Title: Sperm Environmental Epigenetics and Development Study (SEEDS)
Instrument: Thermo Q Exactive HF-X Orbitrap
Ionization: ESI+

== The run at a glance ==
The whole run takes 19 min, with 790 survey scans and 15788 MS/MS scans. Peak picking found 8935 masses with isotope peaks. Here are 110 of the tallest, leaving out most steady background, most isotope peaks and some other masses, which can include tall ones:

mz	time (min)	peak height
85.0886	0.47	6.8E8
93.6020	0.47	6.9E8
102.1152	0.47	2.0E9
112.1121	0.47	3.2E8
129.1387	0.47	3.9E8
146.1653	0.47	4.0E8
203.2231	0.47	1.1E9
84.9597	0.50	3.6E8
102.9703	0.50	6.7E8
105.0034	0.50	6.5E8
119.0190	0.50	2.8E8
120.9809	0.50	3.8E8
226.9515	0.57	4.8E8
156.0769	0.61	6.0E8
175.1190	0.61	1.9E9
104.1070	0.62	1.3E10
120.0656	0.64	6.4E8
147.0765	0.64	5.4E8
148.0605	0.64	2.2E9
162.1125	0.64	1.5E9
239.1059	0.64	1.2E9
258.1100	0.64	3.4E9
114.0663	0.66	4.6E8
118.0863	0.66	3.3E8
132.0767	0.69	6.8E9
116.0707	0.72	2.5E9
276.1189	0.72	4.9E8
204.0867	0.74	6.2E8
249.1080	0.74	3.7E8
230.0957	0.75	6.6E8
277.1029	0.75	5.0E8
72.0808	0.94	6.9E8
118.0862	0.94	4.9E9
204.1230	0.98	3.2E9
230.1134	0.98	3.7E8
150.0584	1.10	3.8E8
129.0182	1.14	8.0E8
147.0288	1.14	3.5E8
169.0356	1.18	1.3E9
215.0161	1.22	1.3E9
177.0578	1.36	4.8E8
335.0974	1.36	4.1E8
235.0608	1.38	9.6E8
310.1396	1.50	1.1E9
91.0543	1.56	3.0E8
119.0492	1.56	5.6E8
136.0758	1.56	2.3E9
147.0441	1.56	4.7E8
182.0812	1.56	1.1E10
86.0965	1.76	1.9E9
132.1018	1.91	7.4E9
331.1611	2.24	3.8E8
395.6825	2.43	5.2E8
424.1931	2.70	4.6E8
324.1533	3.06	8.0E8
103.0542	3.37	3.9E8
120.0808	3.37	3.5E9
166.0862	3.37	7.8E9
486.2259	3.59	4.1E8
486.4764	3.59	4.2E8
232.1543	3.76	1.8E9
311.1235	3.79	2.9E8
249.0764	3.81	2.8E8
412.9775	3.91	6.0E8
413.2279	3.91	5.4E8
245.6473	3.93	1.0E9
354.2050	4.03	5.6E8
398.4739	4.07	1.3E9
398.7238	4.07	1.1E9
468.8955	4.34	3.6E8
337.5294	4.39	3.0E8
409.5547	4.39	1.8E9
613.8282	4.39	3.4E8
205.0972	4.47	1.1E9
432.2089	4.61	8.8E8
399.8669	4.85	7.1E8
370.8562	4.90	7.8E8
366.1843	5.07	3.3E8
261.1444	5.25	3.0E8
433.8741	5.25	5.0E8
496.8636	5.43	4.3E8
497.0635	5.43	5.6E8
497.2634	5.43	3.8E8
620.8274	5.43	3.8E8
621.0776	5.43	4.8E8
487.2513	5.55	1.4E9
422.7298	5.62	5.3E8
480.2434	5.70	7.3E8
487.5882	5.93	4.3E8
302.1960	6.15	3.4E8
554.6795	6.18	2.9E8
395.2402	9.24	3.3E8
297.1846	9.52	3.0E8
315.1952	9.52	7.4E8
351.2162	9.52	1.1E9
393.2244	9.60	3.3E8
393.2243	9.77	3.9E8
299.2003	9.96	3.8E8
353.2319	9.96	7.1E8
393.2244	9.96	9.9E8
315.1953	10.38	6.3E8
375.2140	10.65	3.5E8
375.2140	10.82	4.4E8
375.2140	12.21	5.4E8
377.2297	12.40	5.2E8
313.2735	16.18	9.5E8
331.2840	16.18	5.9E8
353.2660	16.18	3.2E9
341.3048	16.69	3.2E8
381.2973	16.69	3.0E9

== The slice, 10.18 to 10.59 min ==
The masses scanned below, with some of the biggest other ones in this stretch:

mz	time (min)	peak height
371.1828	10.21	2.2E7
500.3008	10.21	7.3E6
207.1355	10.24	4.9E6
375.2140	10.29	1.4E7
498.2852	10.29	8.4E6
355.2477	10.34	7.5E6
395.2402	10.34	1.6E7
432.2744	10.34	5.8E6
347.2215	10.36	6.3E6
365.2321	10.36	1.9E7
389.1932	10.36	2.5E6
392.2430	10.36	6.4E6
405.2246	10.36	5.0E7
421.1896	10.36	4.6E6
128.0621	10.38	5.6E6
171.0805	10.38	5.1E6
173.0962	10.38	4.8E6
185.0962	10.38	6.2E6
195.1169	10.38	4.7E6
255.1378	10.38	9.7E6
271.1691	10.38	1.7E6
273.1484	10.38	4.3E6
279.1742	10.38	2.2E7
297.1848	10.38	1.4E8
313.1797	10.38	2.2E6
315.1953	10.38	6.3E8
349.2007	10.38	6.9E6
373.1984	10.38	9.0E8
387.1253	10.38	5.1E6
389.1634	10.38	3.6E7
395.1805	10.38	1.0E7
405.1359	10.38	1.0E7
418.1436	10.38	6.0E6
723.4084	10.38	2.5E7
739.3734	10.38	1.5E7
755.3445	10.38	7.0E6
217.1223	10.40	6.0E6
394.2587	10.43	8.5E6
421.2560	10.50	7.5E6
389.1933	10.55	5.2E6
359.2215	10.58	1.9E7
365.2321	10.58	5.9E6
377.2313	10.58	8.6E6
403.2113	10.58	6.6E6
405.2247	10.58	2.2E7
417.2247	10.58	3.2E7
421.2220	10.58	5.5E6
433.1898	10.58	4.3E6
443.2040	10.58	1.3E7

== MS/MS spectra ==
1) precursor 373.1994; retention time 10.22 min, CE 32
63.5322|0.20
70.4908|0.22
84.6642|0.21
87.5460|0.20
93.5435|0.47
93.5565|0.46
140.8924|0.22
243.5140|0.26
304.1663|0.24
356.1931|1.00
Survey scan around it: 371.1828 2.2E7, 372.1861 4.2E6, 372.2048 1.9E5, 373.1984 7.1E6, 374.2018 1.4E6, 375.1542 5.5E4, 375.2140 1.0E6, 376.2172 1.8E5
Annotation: The ion is C20H30NaO5+. This scan alone may not settle the call. Some main peaks are unassigned, so the spectrum may be mixed.

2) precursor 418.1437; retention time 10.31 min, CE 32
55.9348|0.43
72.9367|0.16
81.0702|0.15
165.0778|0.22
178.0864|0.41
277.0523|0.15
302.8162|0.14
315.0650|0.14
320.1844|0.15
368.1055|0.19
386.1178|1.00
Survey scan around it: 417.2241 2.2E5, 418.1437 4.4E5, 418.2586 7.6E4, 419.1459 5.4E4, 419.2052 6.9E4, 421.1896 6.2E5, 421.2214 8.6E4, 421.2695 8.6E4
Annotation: Reads as iron adduct ion (FeC18H33NO4Cl+). This scan alone may not settle the call. (p = 0.76)

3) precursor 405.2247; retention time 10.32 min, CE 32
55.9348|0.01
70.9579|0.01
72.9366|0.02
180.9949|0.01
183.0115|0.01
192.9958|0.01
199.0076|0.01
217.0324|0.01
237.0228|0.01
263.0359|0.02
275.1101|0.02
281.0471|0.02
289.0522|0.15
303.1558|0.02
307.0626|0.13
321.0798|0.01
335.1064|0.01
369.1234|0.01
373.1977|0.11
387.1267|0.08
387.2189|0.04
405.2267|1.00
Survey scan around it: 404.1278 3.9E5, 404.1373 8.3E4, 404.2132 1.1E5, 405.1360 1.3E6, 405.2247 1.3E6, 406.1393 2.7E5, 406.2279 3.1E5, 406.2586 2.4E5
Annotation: The ion is C21H34NaO6+. This scan alone may not settle the call. The spectrum may be mixed.

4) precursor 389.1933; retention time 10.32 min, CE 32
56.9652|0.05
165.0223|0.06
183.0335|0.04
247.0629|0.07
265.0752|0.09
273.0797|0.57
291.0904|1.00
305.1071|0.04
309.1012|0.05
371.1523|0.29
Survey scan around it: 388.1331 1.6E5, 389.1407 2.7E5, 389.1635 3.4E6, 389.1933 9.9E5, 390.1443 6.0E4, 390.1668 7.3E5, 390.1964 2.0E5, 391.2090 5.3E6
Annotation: Ion formula probably C20H30NaO6+. This scan alone may not settle the call. Some main peaks are unassigned, so the spectrum may be mixed. The spectrum may be mixed.

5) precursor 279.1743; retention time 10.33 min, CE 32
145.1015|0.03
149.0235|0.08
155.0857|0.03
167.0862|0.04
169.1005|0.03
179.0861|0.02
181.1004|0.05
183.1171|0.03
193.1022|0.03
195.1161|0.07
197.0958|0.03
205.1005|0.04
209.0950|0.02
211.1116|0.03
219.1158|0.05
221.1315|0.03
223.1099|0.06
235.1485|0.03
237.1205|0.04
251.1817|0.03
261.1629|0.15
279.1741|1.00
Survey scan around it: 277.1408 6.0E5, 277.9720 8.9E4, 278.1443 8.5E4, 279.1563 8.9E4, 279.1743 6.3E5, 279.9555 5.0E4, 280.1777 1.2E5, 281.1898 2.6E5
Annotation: The ion is C20H23O+. (p = 0.97).
Annotated peaks:
- 145.1015 C11H13+
- 155.0857 C12H11+
- 167.0862 C13H11+
- 169.1005 C13H13+
- 179.0861 C14H11+
- 181.1004 C14H13+ (C6H10O lost)
- 183.1171 C14H15+ (C6H8O lost)
- 193.1022 C15H13+ (C5H10O lost)
- 195.1161 C15H15+ (C5H8O lost)
- 197.0958 C14H13O+ (C6H10 lost)
- 205.1005 C16H13+ (C4H10O lost)
- 211.1116 C15H15O+ (C5H8 lost)
- 235.1485 C18H19+ (C2H4O lost)
- 279.1741 C20H23O+ (precursor)

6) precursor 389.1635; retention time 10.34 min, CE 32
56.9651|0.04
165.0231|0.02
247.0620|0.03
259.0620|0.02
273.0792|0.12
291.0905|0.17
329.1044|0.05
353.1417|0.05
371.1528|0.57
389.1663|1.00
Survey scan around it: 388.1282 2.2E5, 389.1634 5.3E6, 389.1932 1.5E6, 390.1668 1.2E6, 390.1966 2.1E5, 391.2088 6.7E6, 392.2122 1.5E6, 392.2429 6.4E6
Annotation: Likely metal adduct ion. (p = 0.52)

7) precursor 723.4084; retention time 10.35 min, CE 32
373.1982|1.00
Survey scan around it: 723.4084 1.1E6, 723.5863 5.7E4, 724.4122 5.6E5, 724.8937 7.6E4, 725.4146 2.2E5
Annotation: Elutes with scan 1, and the two masses fit one molecule, C20H30O5, as [M+Na]+ there and [2M+Na]+ here. That would make the ion C40H60NaO10+.
Annotated peaks:
- 373.1982 C20H30NaO5+

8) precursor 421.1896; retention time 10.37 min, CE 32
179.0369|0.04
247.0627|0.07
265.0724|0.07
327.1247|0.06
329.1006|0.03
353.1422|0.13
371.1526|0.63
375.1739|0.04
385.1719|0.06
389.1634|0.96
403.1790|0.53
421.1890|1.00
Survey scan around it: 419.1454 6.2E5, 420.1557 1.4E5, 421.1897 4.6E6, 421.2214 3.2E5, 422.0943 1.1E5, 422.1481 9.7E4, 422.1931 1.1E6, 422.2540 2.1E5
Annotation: Mass differences fit H2O to 403.1790, CH4O to 389.1634.

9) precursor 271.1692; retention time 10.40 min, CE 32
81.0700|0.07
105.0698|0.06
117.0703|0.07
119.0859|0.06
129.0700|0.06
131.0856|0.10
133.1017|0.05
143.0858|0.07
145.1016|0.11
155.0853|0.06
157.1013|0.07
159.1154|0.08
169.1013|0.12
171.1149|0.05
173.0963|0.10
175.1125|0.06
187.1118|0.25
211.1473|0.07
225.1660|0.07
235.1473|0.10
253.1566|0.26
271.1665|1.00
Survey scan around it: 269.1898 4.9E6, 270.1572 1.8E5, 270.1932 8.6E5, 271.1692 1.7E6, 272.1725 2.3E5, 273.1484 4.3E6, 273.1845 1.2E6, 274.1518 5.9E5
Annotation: Mass differences fit 2 H2O to 235.1473, C2H4O2 to 211.1473. Fragments with one fitting formula: 169.1013 C13H13+, 157.1013 C12H13+, 155.0853 C12H11+, 145.1016 C11H13+, 143.0858 C11H11+, 133.1017 C10H13+, 131.0856 C10H11+, 129.0700 C10H9+, 119.0859 C9H11+, 117.0703 C9H9+, 105.0698 C8H9+, 81.0700 C6H9+.

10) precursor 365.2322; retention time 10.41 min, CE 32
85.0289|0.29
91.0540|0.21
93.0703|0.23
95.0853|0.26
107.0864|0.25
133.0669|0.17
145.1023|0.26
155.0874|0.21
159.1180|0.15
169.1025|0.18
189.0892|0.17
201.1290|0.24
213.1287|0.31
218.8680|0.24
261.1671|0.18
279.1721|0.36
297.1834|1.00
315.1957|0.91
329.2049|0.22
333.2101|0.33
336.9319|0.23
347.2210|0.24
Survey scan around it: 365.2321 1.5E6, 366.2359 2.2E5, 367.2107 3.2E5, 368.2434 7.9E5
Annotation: Ion formula probably C21H33O5+. This scan alone may not settle the call.

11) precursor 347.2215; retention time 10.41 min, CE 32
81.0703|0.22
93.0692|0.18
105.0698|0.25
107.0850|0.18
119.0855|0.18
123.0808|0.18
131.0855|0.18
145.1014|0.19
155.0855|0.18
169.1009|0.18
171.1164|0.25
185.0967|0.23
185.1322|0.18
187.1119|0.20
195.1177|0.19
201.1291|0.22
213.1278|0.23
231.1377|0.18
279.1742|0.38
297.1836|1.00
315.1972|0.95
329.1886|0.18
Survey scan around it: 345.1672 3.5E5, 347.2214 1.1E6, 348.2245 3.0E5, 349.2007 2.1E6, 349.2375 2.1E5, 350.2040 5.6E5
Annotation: Comes out with scan 10, which has this ion among its fragments, so it may be a piece broken off in the ion source. Without that clue: The ion is C21H31O4+. (p = 1.00).
Annotated peaks:
- 81.0703 C6H9+
- 93.0692 C7H9+
- 105.0698 C8H9+
- 107.0850 C8H11+
- 119.0855 C9H11+
- 123.0808 C8H11O+
- 131.0855 C10H11+
- 145.1014 C11H13+
- 155.0855 C12H11+
- 169.1009 C13H13+
- 171.1164 C13H15+
- 185.0967 C13H13O+
- 185.1322 C14H17+
- 187.1119 C13H15O+
- 213.1278 C15H17O+
- 231.1377 C15H19O2+
- 279.1742 C20H23O+

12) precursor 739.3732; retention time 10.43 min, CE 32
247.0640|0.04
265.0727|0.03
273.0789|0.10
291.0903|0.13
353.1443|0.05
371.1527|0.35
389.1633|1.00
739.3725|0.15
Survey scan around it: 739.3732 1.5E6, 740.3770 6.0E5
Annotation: Unknown.

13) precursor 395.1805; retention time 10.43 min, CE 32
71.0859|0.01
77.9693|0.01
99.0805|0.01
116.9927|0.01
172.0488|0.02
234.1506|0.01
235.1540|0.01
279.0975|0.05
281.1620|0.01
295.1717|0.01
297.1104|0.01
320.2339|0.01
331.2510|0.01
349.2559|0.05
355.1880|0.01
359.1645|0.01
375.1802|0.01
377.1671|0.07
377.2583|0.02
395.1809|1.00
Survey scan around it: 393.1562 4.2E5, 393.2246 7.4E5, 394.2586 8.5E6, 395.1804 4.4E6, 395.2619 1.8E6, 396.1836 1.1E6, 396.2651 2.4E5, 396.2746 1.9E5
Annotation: This mass peaks at the same time as that of scan 1, and together they fit one molecule, C20H30O5, as [M+Na]+ there and [M+2Na-H]+ here. From this scan alone: Fragments with one fitting formula: 99.0805 C6H11O+, 71.0859 C5H11+.

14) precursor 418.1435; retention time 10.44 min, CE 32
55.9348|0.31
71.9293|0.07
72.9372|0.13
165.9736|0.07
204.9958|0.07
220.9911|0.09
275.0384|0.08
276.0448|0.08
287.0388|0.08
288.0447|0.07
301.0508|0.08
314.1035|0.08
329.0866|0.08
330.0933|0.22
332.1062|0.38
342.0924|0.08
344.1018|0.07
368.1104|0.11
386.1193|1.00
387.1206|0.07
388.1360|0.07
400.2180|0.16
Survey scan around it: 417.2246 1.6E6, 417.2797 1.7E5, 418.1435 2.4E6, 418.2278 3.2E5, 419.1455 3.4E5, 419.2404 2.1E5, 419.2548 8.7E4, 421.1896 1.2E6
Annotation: Reads as iron adduct ion (FeC18H33NO4Cl+). (p = 0.77)

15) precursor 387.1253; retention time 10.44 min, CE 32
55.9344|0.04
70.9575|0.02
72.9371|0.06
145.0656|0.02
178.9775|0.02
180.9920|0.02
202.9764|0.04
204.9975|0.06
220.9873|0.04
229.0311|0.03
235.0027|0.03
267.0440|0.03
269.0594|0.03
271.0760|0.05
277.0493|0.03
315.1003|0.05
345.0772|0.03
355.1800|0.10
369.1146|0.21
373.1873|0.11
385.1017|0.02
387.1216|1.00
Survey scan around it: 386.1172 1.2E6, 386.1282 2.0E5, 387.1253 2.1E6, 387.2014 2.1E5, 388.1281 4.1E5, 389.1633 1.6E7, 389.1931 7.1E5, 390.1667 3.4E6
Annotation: Mass differences fit H2O to 369.1146.

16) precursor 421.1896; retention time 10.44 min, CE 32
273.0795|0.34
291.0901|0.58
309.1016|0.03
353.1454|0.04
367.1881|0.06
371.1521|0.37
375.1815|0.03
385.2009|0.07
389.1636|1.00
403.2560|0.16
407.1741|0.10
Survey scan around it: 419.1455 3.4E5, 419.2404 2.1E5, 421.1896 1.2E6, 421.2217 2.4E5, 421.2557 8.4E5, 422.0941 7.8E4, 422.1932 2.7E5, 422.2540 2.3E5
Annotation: Mass differences fit CH4O to 389.1636. Formula candidates: C21H30N2O5P+ 0.12.

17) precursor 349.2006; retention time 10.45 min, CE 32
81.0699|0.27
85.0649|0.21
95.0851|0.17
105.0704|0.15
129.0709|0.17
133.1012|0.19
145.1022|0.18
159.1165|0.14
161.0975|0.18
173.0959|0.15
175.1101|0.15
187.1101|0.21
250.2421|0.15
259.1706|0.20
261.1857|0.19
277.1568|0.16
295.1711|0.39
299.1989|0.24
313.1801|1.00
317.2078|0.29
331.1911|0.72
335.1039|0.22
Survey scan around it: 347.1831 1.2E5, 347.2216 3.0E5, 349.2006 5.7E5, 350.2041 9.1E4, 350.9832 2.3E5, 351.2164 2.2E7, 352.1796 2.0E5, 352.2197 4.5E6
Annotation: The ion is C20H29O5+. (p = 0.93).
Annotated peaks:
- 81.0699 C6H9+
- 85.0649 C5H9O+
- 95.0851 C7H11+
- 105.0704 C8H9+
- 129.0709 C10H9+
- 133.1012 C10H13+
- 145.1022 C11H13+
- 159.1165 C12H15+
- 173.0959 C12H13O+
- 261.1857 C17H25O2+ (C3H4O3 lost)
- 313.1801 C20H25O3+ (2 H2O lost)
- 331.1911 C20H27O4+ (H2O lost)

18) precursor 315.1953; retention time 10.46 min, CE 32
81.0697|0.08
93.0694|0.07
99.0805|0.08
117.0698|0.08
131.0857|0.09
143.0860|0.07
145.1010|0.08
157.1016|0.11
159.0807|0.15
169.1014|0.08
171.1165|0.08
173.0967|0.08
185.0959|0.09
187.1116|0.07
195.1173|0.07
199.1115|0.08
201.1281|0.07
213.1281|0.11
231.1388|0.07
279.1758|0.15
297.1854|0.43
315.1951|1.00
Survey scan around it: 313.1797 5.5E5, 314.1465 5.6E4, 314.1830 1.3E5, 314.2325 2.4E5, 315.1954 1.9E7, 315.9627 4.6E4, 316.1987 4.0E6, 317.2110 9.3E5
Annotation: The ion is C20H27O3+. (p = 1.00).
Annotated peaks:
- 81.0697 C6H9+
- 93.0694 C7H9+
- 99.0805 C6H11O+
- 117.0698 C9H9+
- 131.0857 C10H11+
- 143.0860 C11H11+
- 145.1010 C11H13+
- 157.1016 C12H13+
- 159.0807 C11H11O+
- 169.1014 C13H13+
- 171.1165 C13H15+
- 173.0967 C12H13O+
- 185.0959 C13H13O+
- 187.1116 C13H15O+
- 195.1173 C15H15+
- 199.1115 C14H15O+
- 201.1281 C14H17O+
- 213.1281 C15H17O+
- 231.1388 C15H19O2+ (C5H8O lost)
- 297.1854 C20H25O2+ (H2O lost)
- 315.1951 C20H27O3+ (precursor)

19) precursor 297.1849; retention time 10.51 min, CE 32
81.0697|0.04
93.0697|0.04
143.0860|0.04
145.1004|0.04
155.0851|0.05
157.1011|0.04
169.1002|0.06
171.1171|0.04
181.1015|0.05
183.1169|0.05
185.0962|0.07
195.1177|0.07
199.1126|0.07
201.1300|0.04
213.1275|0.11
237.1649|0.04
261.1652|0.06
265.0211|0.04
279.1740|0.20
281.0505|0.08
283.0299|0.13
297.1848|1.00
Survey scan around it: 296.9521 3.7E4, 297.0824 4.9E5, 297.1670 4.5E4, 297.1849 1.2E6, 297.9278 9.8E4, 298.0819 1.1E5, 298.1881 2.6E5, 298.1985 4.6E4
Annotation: Elutes with scan 18, and the two masses fit one molecule, C20H26O3, as [M+H]+ there and [M+H-H2O]+ here. So this ion is probably C20H25O2+.
Annotated peaks:
- 81.0697 C6H9+
- 93.0697 C7H9+
- 143.0860 C11H11+
- 145.1004 C11H13+
- 155.0851 C12H11+
- 157.1011 C12H13+
- 171.1171 C13H15+
- 181.1015 C14H13+
- 183.1169 C14H15+
- 185.0962 C13H13O+
- 195.1177 C15H15+
- 199.1126 C14H15O+ (C6H10O lost)
- 213.1275 C15H17O+ (C5H8O lost)
- 237.1649 C18H21+ (C2H4O2 lost)
- 279.1740 C20H23O+ (H2O lost)
- 297.1848 C20H25O2+ (precursor)

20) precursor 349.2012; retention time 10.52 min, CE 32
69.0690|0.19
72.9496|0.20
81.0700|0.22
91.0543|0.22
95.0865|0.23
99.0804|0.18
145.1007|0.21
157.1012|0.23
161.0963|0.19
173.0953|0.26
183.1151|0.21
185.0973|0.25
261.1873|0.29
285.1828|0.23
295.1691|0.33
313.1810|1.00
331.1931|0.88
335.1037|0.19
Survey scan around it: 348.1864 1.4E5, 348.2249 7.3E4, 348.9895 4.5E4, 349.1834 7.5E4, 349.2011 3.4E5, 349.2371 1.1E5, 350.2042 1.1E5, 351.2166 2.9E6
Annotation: The ion is C20H29O5+. (p = 0.98).
Candidates for C20H28O5 [M+H]+, with the chance of each:
- 11% Megathyrin A, C=C1C(=O)C23C(O)C1CCC2C12COC3(O)CC1C(C)(C)CCC2O
- 7% Euphoractine S from S.guyanensis, CC1C(=O)C2=C(C(=O)C3(C)C(O)C4C(CCC3(C)C2O)C4(C)C)C1O
- 82% something else
Annotated peaks:
- 69.0690 C5H9+
- 81.0700 C6H9+
- 91.0543 C7H7+
- 95.0865 C7H11+
- 99.0804 C6H11O+
- 145.1007 C11H13+
- 157.1012 C12H13+
- 161.0963 C11H13O+
- 173.0953 C12H13O+
- 295.1691 C20H23O2+ (3 H2O lost)
- 313.1810 C20H25O3+ (2 H2O lost)

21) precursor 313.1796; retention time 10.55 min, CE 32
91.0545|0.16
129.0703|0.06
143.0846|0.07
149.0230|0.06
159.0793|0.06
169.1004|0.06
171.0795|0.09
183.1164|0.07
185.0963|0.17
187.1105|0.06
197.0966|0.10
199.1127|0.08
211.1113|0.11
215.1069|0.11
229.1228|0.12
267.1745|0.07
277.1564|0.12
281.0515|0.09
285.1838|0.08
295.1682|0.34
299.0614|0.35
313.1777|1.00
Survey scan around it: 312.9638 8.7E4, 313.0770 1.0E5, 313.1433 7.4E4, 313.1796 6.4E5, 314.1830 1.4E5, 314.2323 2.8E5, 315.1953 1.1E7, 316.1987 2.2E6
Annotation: Appears at about the same time as scan 17, which has this ion among its fragments, so it may be a piece broken off in the ion source. Going by this scan only: Mass differences fit H2O to 295.1682, CO to 285.1838, CH2O2 to 267.1745. Fragments with one fitting formula: 129.0703 C10H9+, 91.0545 C7H7+. Possible markers: 91.0545 (benzyl or tropylium).

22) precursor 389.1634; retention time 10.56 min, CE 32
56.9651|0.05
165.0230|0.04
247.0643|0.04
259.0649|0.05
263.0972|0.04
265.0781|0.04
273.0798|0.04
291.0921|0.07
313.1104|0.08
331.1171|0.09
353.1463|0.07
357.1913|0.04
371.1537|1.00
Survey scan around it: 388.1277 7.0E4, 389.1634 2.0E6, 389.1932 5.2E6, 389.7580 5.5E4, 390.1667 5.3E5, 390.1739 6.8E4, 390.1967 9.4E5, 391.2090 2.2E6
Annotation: Likely metal adduct ion. (p = 0.52) The spectrum may be mixed.

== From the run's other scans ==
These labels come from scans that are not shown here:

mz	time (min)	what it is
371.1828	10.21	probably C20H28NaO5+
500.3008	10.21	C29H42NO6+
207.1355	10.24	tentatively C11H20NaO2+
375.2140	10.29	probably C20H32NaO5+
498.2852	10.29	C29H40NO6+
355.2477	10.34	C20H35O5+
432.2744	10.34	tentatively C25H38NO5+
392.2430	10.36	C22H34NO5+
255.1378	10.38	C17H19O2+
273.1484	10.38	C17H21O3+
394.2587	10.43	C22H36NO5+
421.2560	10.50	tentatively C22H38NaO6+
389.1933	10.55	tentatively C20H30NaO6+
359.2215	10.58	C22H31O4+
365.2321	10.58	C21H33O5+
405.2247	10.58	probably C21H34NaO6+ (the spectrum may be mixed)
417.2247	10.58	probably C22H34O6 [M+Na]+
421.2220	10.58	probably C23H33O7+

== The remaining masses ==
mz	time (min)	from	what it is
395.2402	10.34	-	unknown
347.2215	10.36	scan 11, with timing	C21H31O4+, probably an in-source fragment of the molecule that gives 365.2321 (tentatively C21H33O5+)
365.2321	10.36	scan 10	tentatively C21H33O5+
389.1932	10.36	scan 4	tentatively C20H30NaO6+ (the spectrum may be mixed)
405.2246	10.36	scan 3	probably C21H34NaO6+ (the spectrum may be mixed)
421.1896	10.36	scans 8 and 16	unknown
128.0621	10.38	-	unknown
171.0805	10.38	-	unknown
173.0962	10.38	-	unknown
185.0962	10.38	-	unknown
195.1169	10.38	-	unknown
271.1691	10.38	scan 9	unknown
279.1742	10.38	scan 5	C20H23O+
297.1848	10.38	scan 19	C20H25O2+
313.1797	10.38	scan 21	unknown
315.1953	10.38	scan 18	C20H27O3+
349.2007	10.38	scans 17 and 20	C20H29O5+
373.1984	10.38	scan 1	probably C20H30NaO5+ (the spectrum may be mixed), which with 395.1805 and 723.4084 fits [M+Na]+ of C20H30O5
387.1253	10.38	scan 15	unknown
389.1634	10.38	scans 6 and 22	probably a metal adduct ion
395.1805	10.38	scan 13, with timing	probably [M+2Na-H]+ of the molecule that gives 373.1984 (C20H30O5)
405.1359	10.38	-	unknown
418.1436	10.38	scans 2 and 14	probably an iron adduct ion
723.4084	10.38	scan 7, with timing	probably [2M+Na]+ of the molecule that gives 373.1984 (C20H30O5)
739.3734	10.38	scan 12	unknown
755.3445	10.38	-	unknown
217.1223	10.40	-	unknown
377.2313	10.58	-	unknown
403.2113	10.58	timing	probably [M+H-H2O]+ of the molecule that gives 421.2220 (C23H32O7)
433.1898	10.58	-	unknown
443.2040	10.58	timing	probably [M+Na]+ of the molecule that gives 421.2220 (C23H32O7)

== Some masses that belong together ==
- At 10.38 min, 3 masses probably come from one molecule, C20H30O5: 373.1984 [M+Na]+, 395.1805 [M+2Na-H]+ and 723.4084 [2M+Na]+.
- At 10.58 min, 3 masses probably come from one molecule, C23H32O7: 421.2220 [M+H]+, 443.2040 [M+Na]+ and 403.2113 [M+H-H2O]+.